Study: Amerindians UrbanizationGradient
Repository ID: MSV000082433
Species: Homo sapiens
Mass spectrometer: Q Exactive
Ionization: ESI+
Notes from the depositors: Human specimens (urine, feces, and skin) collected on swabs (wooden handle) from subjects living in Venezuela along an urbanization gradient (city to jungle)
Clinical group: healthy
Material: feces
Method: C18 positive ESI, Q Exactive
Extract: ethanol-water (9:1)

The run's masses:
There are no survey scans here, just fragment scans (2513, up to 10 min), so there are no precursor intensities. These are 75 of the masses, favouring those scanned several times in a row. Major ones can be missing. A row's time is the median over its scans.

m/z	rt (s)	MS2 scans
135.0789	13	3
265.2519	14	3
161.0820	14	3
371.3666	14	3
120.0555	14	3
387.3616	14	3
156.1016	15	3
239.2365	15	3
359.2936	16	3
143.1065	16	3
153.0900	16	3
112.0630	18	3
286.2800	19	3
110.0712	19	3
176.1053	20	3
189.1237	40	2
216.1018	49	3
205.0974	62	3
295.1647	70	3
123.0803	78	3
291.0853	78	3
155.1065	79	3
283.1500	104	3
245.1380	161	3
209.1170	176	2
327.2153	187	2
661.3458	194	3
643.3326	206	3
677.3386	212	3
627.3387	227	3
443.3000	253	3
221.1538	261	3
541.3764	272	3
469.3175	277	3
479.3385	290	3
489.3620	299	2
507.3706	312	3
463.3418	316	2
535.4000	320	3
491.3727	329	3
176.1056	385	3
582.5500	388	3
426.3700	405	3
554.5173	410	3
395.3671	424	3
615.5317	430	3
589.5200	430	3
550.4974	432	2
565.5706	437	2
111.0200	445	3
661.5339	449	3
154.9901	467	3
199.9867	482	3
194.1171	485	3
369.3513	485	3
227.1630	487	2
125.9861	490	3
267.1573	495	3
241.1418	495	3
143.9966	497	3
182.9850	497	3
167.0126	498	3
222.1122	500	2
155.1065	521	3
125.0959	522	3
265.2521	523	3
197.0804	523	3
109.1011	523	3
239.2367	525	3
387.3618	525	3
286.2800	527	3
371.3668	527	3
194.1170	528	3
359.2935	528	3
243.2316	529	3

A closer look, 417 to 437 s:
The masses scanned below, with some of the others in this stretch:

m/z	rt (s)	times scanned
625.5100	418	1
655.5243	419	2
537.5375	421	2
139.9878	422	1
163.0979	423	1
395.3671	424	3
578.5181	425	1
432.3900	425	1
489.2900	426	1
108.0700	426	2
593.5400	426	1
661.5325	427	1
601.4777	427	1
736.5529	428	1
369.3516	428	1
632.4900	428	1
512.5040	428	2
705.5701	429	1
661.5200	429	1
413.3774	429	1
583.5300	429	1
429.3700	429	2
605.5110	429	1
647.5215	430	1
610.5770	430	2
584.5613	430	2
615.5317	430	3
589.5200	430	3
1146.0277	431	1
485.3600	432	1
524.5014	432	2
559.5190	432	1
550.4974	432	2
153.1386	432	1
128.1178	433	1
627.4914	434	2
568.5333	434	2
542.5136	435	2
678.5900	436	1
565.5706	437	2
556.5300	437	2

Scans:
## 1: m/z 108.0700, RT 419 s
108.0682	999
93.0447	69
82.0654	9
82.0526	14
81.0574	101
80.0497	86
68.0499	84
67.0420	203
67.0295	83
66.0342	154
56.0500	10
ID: Low-mass fragments fit 80.0497 C5H6N+, 68.0499 C4H6N+, 67.0295 C3H3N2+, 66.0342 C4H4N+.

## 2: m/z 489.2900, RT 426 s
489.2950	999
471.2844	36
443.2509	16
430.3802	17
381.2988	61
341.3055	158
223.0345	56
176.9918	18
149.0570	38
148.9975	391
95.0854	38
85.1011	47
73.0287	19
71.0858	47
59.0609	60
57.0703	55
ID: Likely formula C23H47O7P ([M+Na]+, ion C23H47NaO7P+).
Structure candidates for C23H47O7P [M+Na]+, most likely first:
- 0.17 CCCCCCCCCCCCCCCCCC(=O)OCC(O)COP(=O)(OC)OC (in silico)
- 0.06 CCCCCCCCCCCCCCCCCC(=O)OCC(O)COP(=O)(O)OCC (in silico)
- 0.77 not listed
Annotated peaks:
- 57.0703 = C4H9+
- 71.0858 = C5H11+
- 73.0287 = C3H5O2+
- 85.1011 = C6H13+
- 95.0854 = C7H11+
- 148.9975 = C2H7NaO4P+
- 176.9918 = C3H7NaO5P+
- 223.0345 = C5H13NaO6P+
- 341.3055 = C21H41O3+
- 443.2509 = C21H41NaO6P+ (C2H6O lost)
- 471.2844 = C23H45NaO6P+ (H2O lost)
- 489.2950 = precursor

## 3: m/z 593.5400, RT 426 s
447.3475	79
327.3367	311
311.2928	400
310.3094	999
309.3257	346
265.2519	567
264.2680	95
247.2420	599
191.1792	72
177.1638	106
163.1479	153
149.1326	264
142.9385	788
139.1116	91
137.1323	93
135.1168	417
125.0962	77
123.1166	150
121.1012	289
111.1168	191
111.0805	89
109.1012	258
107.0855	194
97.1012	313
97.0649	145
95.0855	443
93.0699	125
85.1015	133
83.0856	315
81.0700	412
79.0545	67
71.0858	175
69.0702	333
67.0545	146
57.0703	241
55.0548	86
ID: Low-mass fragments fit 163.1479 C12H19+, 149.1326 C11H17+, 137.1323 C10H17+, 123.1166 C9H15+, 111.1168 C8H15+, 109.1012 C8H13+, 107.0855 C8H11+, 97.1012 C7H13+, 95.0855 C7H11+, 93.0699 C7H9+, 85.1015 C6H13+, 83.0856 C6H11+, 81.0700 C6H9+, 79.0545 C6H7+, 71.0858 C5H11+, 69.0702 C5H9+, 67.0545 C5H7+, 57.0703 C4H9+, 55.0548 C4H7+.

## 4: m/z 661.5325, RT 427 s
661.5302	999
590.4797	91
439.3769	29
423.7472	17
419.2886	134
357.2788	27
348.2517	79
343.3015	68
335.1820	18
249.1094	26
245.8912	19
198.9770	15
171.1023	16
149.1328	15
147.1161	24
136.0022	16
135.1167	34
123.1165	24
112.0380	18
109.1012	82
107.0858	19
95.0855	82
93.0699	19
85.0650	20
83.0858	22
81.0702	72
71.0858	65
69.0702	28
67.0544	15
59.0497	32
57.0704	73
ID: Low-mass fragments fit 149.1328 C11H17+, 123.1165 C9H15+, 109.1012 C8H13+, 107.0858 C8H11+, 95.0855 C7H11+, 93.0699 C7H9+, 83.0858 C6H11+, 81.0702 C6H9+, 71.0858 C5H11+, 69.0702 C5H9+, 67.0544 C5H7+, 59.0497 C3H7O+, 57.0704 C4H9+. Candidate ion formulas, none certain: C36H73N2O8+ 0.11.

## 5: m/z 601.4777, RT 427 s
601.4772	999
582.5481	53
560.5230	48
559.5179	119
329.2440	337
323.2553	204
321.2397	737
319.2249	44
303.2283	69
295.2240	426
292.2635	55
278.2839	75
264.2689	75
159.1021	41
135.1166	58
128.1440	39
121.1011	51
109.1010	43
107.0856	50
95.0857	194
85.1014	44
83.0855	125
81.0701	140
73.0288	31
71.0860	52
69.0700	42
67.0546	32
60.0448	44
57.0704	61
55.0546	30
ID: Tentative composition C36H66NaO5+.
Annotated peaks:
- 55.0546 = C4H7+
- 57.0704 = C4H9+
- 67.0546 = C5H7+
- 69.0700 = C5H9+
- 71.0860 = C5H11+
- 73.0288 = C3H5O2+
- 81.0701 = C6H9+
- 83.0855 = C6H11+
- 85.1014 = C6H13+
- 95.0857 = C7H11+
- 107.0856 = C8H11+
- 109.1010 = C8H13+
- 159.1021 = C8H15O3+
- 295.2240 = C16H32NaO3+
- 303.2283 = C18H32NaO2+
- 321.2397 = C18H34NaO3+
- 323.2553 = C18H36NaO3+
- 329.2440 = C20H34NaO2+
- 601.4772 = precursor

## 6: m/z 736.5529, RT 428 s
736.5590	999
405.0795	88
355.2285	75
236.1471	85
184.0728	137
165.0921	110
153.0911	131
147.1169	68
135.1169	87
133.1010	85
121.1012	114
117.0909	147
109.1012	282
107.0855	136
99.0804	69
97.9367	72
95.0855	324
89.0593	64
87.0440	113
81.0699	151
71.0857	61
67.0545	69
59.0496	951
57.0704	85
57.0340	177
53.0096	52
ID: Low-mass fragments fit 147.1169 C11H15+, 109.1012 C8H13+, 107.0855 C8H11+, 95.0855 C7H11+, 89.0593 C4H9O2+, 87.0440 C4H7O2+, 81.0699 C6H9+, 71.0857 C5H11+, 67.0545 C5H7+, 59.0496 C3H7O+, 57.0704 C4H9+, 57.0340 C3H5O+. Candidate ion formulas, none certain: C46H74NO6+ 0.09.

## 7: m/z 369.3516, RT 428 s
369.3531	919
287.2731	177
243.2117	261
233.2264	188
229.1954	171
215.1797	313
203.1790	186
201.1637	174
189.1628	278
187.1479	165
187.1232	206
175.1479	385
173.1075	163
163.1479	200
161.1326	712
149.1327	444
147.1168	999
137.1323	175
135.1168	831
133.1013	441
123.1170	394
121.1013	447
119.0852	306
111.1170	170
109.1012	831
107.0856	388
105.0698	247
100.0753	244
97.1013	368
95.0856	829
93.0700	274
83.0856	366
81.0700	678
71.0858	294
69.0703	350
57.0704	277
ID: Composition C27H45+; not identified further.
Annotated peaks:
- 57.0704 = C4H9+
- 69.0703 = C5H9+
- 71.0858 = C5H11+
- 81.0700 = C6H9+
- 83.0856 = C6H11+
- 93.0700 = C7H9+
- 95.0856 = C7H11+
- 97.1013 = C7H13+
- 105.0698 = C8H9+
- 107.0856 = C8H11+
- 109.1012 = C8H13+
- 111.1170 = C8H15+
- 119.0852 = C9H11+
- 123.1170 = C9H15+
- 137.1323 = C10H17+
- 147.1168 = C11H15+
- 149.1327 = C11H17+
- 161.1326 = C12H17+
- 163.1479 = C12H19+
- 175.1479 = C13H19+
- 187.1479 = C14H19+
- 189.1628 = C14H21+
- 201.1637 = C15H21+
- 203.1790 = C15H23+
- 215.1797 = C16H23+
- 229.1954 = C17H25+
- 233.2264 = C17H29+
- 243.2117 = C18H27+
- 287.2731 = C21H35+ (C6H10 lost)
- 369.3531 = precursor

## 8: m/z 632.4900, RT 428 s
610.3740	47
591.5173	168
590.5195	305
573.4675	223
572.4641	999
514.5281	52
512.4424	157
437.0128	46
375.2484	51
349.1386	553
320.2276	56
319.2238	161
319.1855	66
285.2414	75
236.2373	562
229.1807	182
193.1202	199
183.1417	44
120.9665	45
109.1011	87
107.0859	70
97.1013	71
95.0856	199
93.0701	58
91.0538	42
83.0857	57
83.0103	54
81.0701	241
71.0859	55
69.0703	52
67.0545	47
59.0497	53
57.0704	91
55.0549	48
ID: Low-mass fragments fit 109.1011 C8H13+, 107.0859 C8H11+, 97.1013 C7H13+, 95.0856 C7H11+, 93.0701 C7H9+, 83.0857 C6H11+, 81.0701 C6H9+, 71.0859 C5H11+, 69.0703 C5H9+, 59.0497 C3H7O+, 57.0704 C4H9+.

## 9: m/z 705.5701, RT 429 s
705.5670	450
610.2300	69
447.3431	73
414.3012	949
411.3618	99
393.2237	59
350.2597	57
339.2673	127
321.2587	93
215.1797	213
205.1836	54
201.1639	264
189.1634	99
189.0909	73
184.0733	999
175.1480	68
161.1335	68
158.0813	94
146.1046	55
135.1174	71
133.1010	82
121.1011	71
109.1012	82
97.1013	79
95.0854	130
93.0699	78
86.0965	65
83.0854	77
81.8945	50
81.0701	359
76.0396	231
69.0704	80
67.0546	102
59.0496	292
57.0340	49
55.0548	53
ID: Low-mass fragments fit 161.1335 C12H17+, 109.1012 C8H13+, 97.1013 C7H13+, 95.0854 C7H11+, 93.0699 C7H9+, 86.0965 C5H12N+, 83.0854 C6H11+, 81.0701 C6H9+, 76.0396 C2H6NO2+, 69.0704 C5H9+, 67.0546 C5H7+, 59.0496 C3H7O+, 55.0548 C4H7+.

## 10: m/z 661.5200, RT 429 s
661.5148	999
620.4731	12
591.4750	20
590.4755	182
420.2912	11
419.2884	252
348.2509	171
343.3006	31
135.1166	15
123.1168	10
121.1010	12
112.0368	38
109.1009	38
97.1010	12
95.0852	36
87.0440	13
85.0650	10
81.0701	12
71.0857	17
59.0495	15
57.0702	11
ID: Low-mass fragments fit 109.1009 C8H13+, 95.0852 C7H11+, 87.0440 C4H7O2+, 71.0857 C5H11+, 59.0495 C3H7O+.

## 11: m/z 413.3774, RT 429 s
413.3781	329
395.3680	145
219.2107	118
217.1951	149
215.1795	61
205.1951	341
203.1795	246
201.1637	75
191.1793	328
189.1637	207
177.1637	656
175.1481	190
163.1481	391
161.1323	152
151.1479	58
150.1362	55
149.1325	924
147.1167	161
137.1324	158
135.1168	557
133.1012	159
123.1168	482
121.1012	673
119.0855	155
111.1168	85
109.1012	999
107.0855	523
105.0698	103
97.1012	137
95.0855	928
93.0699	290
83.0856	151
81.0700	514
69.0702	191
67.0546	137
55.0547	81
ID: Likely formula C29H48O ([M+H]+, ion C29H49O+).
Annotated peaks:
- 55.0547 = C4H7+
- 67.0546 = C5H7+
- 69.0702 = C5H9+
- 81.0700 = C6H9+
- 83.0856 = C6H11+
- 93.0699 = C7H9+
- 95.0855 = C7H11+
- 97.1012 = C7H13+
- 105.0698 = C8H9+
- 107.0855 = C8H11+
- 109.1012 = C8H13+
- 111.1168 = C8H15+
- 119.0855 = C9H11+
- 123.1168 = C9H15+
- 137.1324 = C10H17+
- 147.1167 = C11H15+
- 149.1325 = C11H17+
- 151.1479 = C11H19+
- 161.1323 = C12H17+
- 163.1481 = C12H19+
- 175.1481 = C13H19+
- 177.1637 = C13H21+
- 189.1637 = C14H21+
- 191.1793 = C14H23+
- 201.1637 = C15H21+
- 203.1795 = C15H23+
- 205.1951 = C15H25+
- 215.1795 = C16H23+
- 217.1951 = C16H25+
- 219.2107 = C16H27+
- 395.3680 = C29H47+ (H2O lost)
- 413.3781 = precursor

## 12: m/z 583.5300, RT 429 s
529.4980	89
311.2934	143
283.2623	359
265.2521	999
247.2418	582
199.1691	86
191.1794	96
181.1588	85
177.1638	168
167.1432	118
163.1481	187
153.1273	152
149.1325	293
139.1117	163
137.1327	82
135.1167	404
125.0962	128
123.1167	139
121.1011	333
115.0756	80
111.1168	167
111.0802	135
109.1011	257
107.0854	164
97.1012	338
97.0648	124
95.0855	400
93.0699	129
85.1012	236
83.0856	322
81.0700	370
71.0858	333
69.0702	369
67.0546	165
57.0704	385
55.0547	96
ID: Likely formula C36H70O5 ([M+H]+, ion C36H71O5+).
Structure candidates for C36H70O5 [M+H]+, most likely first:
- 0.16 12-(12-hydroxyoctadecanoyloxy)octadecanoic acid, CCCCCCC(O)CCCCCCCCCCC(=O)OC(CCCCCC)CCCCCCCCCCC(=O)O
- 0.05 12-(7-hydroxyoctadecanoyloxy)octadecanoic acid, CCCCCCCCCCCC(O)CCCCCC(=O)OC(CCCCCC)CCCCCCCCCCC(=O)O
- 0.03 8-hydroxyoctadecanoyl 8-hydroxyoctadecanoate, CCCCCCCCCCC(O)CCCCCCC(=O)OC(=O)CCCCCCC(O)CCCCCCCCCC
- 0.76 not listed
Annotated peaks:
- 55.0547 = C4H7+
- 57.0704 = C4H9+
- 67.0546 = C5H7+
- 69.0702 = C5H9+
- 71.0858 = C5H11+
- 81.0700 = C6H9+
- 83.0856 = C6H11+
- 85.1012 = C6H13+
- 93.0699 = C7H9+
- 95.0855 = C7H11+
- 97.0648 = C6H9O+
- 97.1012 = C7H13+
- 107.0854 = C8H11+
- 109.1011 = C8H13+
- 111.0802 = C7H11O+
- 111.1168 = C8H15+
- 115.0756 = C6H11O2+
- 123.1167 = C9H15+
- 125.0962 = C8H13O+
- 137.1327 = C10H17+
- 139.1117 = C9H15O+
- 149.1325 = C11H17+
- 153.1273 = C10H17O+
- 163.1481 = C12H19+
- 167.1432 = C11H19O+
- 177.1638 = C13H21+
- 181.1588 = C12H21O+
- 191.1794 = C14H23+
- 199.1691 = C12H23O2+
- 247.2418 = C18H31+
- 265.2521 = C18H33O+
- 283.2623 = C18H35O2+
- 311.2934 = C20H39O2+
- 529.4980 = C36H65O2+ (3 H2O lost)

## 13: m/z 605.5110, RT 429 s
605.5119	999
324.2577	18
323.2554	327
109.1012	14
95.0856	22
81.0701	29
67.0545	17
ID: Elutes with scan 12, and together they fit one molecule, C36H70O5, as [M+H]+ there and [M+Na]+ here. Going by this scan only: Tentative composition C38H69O5+. Another ion of the same compound would help confirm this.

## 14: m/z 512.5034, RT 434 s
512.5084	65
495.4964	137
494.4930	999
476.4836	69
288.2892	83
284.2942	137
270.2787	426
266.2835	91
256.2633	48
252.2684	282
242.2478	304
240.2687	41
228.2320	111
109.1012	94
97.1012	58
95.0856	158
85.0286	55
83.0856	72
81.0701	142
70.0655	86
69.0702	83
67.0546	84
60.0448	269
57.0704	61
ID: Likely formula C32H65NO3 ([M+H]+, ion C32H66NO3+).
Annotated peaks:
- 57.0704 = C4H9+
- 60.0448 = C2H6NO+
- 67.0546 = C5H7+
- 69.0702 = C5H9+
- 70.0655 = C4H8N+
- 81.0701 = C6H9+
- 83.0856 = C6H11+
- 85.0286 = C4H5O2+
- 95.0856 = C7H11+
- 97.1012 = C7H13+
- 109.1012 = C8H13+
- 228.2320 = C14H30NO+
- 240.2687 = C16H34N+
- 242.2478 = C15H32NO+
- 252.2684 = C17H34N+
- 256.2633 = C16H34NO+
- 266.2835 = C18H36N+
- 270.2787 = C17H36NO+
- 284.2942 = C18H38NO+
- 288.2892 = C17H38NO2+
- 476.4836 = C32H62NO+ (2 H2O lost)
- 494.4930 = C32H64NO2+ (H2O lost)
- 512.5084 = precursor

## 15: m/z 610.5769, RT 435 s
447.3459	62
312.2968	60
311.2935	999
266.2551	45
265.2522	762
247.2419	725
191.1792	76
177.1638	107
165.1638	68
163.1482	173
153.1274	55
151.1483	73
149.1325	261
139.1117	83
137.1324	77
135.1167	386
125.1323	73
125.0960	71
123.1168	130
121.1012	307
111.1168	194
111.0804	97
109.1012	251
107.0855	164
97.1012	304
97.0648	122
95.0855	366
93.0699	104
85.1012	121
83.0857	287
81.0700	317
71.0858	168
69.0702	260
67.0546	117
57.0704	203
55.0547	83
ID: Tentatively 2-[(Z)-octadec-9-enoyl]oxyethyl octadecanoate, CCCCCCCCC=CCCCCCCCC(=O)OCCOC(=O)CCCCCCCCCCCCCCCCC or a related isomer (C38H72O4, [M+NH4]+).
Annotated peaks:
- 55.0547 = C4H7+
- 57.0704 = C4H9+
- 67.0546 = C5H7+
- 69.0702 = C5H9+
- 71.0858 = C5H11+
- 81.0700 = C6H9+
- 83.0857 = C6H11+
- 85.1012 = C6H13+
- 93.0699 = C7H9+
- 95.0855 = C7H11+
- 97.0648 = C6H9O+
- 97.1012 = C7H13+
- 107.0855 = C8H11+
- 109.1012 = C8H13+
- 111.0804 = C7H11O+
- 111.1168 = C8H15+
- 123.1168 = C9H15+
- 125.0960 = C8H13O+
- 125.1323 = C9H17+
- 137.1324 = C10H17+
- 139.1117 = C9H15O+
- 149.1325 = C11H17+
- 151.1483 = C11H19+
- 153.1274 = C10H17O+
- 163.1482 = C12H19+
- 165.1638 = C12H21+
- 177.1638 = C13H21+
- 191.1792 = C14H23+
- 247.2419 = C18H31+
- 265.2522 = C18H33O+
- 311.2935 = C20H39O2+

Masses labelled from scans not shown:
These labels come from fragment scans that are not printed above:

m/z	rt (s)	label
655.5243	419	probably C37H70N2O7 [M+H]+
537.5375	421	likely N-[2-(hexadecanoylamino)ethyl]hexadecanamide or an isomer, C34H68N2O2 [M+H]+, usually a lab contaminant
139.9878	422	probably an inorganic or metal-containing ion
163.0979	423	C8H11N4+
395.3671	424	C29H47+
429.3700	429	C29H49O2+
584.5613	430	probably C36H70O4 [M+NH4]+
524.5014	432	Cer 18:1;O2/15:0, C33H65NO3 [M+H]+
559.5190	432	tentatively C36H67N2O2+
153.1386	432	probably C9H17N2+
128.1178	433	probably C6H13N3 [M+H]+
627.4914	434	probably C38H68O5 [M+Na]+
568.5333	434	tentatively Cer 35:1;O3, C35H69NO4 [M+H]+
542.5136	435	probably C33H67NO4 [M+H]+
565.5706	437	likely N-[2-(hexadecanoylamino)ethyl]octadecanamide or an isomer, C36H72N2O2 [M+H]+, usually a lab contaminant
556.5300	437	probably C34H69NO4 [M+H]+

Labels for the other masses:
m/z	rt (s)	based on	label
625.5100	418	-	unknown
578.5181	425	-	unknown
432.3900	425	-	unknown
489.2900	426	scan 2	probably C23H47O7P [M+Na]+
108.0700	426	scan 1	unknown
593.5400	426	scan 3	unknown
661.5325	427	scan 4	unknown
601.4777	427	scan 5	tentatively C36H66NaO5+
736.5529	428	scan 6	unknown
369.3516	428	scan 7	C27H45+
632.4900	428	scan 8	unknown
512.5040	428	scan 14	probably C32H65NO3 [M+H]+
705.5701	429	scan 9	unknown
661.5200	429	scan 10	unknown
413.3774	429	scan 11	probably C29H48O [M+H]+
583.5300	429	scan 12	probably C36H70O5 [M+H]+
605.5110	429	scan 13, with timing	tentatively C38H69O5+, though it may just be [M+Na]+ of the molecule that gives 583.5300 (C36H70O5)
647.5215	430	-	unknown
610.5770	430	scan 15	tentatively 2-[(Z)-octadec-9-enoyl]oxyethyl octadecanoate or an isomer, C38H72O4 [M+NH4]+, usually a lab contaminant
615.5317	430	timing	probably [M+Na]+ of the molecule that gives 610.5770 (C38H72O4), usually a lab contaminant
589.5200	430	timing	probably [M+Na]+ of the molecule that gives 584.5613 (C36H70O4)
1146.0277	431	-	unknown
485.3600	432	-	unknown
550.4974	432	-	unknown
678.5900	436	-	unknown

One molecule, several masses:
- At 430 s, 2 masses probably come from one molecule, tentatively 2-[(Z)-octadec-9-enoyl]oxyethyl octadecanoate or an isomer (C38H72O4), usually a lab contaminant: 610.5770 [M+NH4]+ and 615.5317 [M+Na]+.
- At 430 s, 2 masses probably come from one molecule, C36H70O4: 584.5613 [M+NH4]+ and 589.5200 [M+Na]+.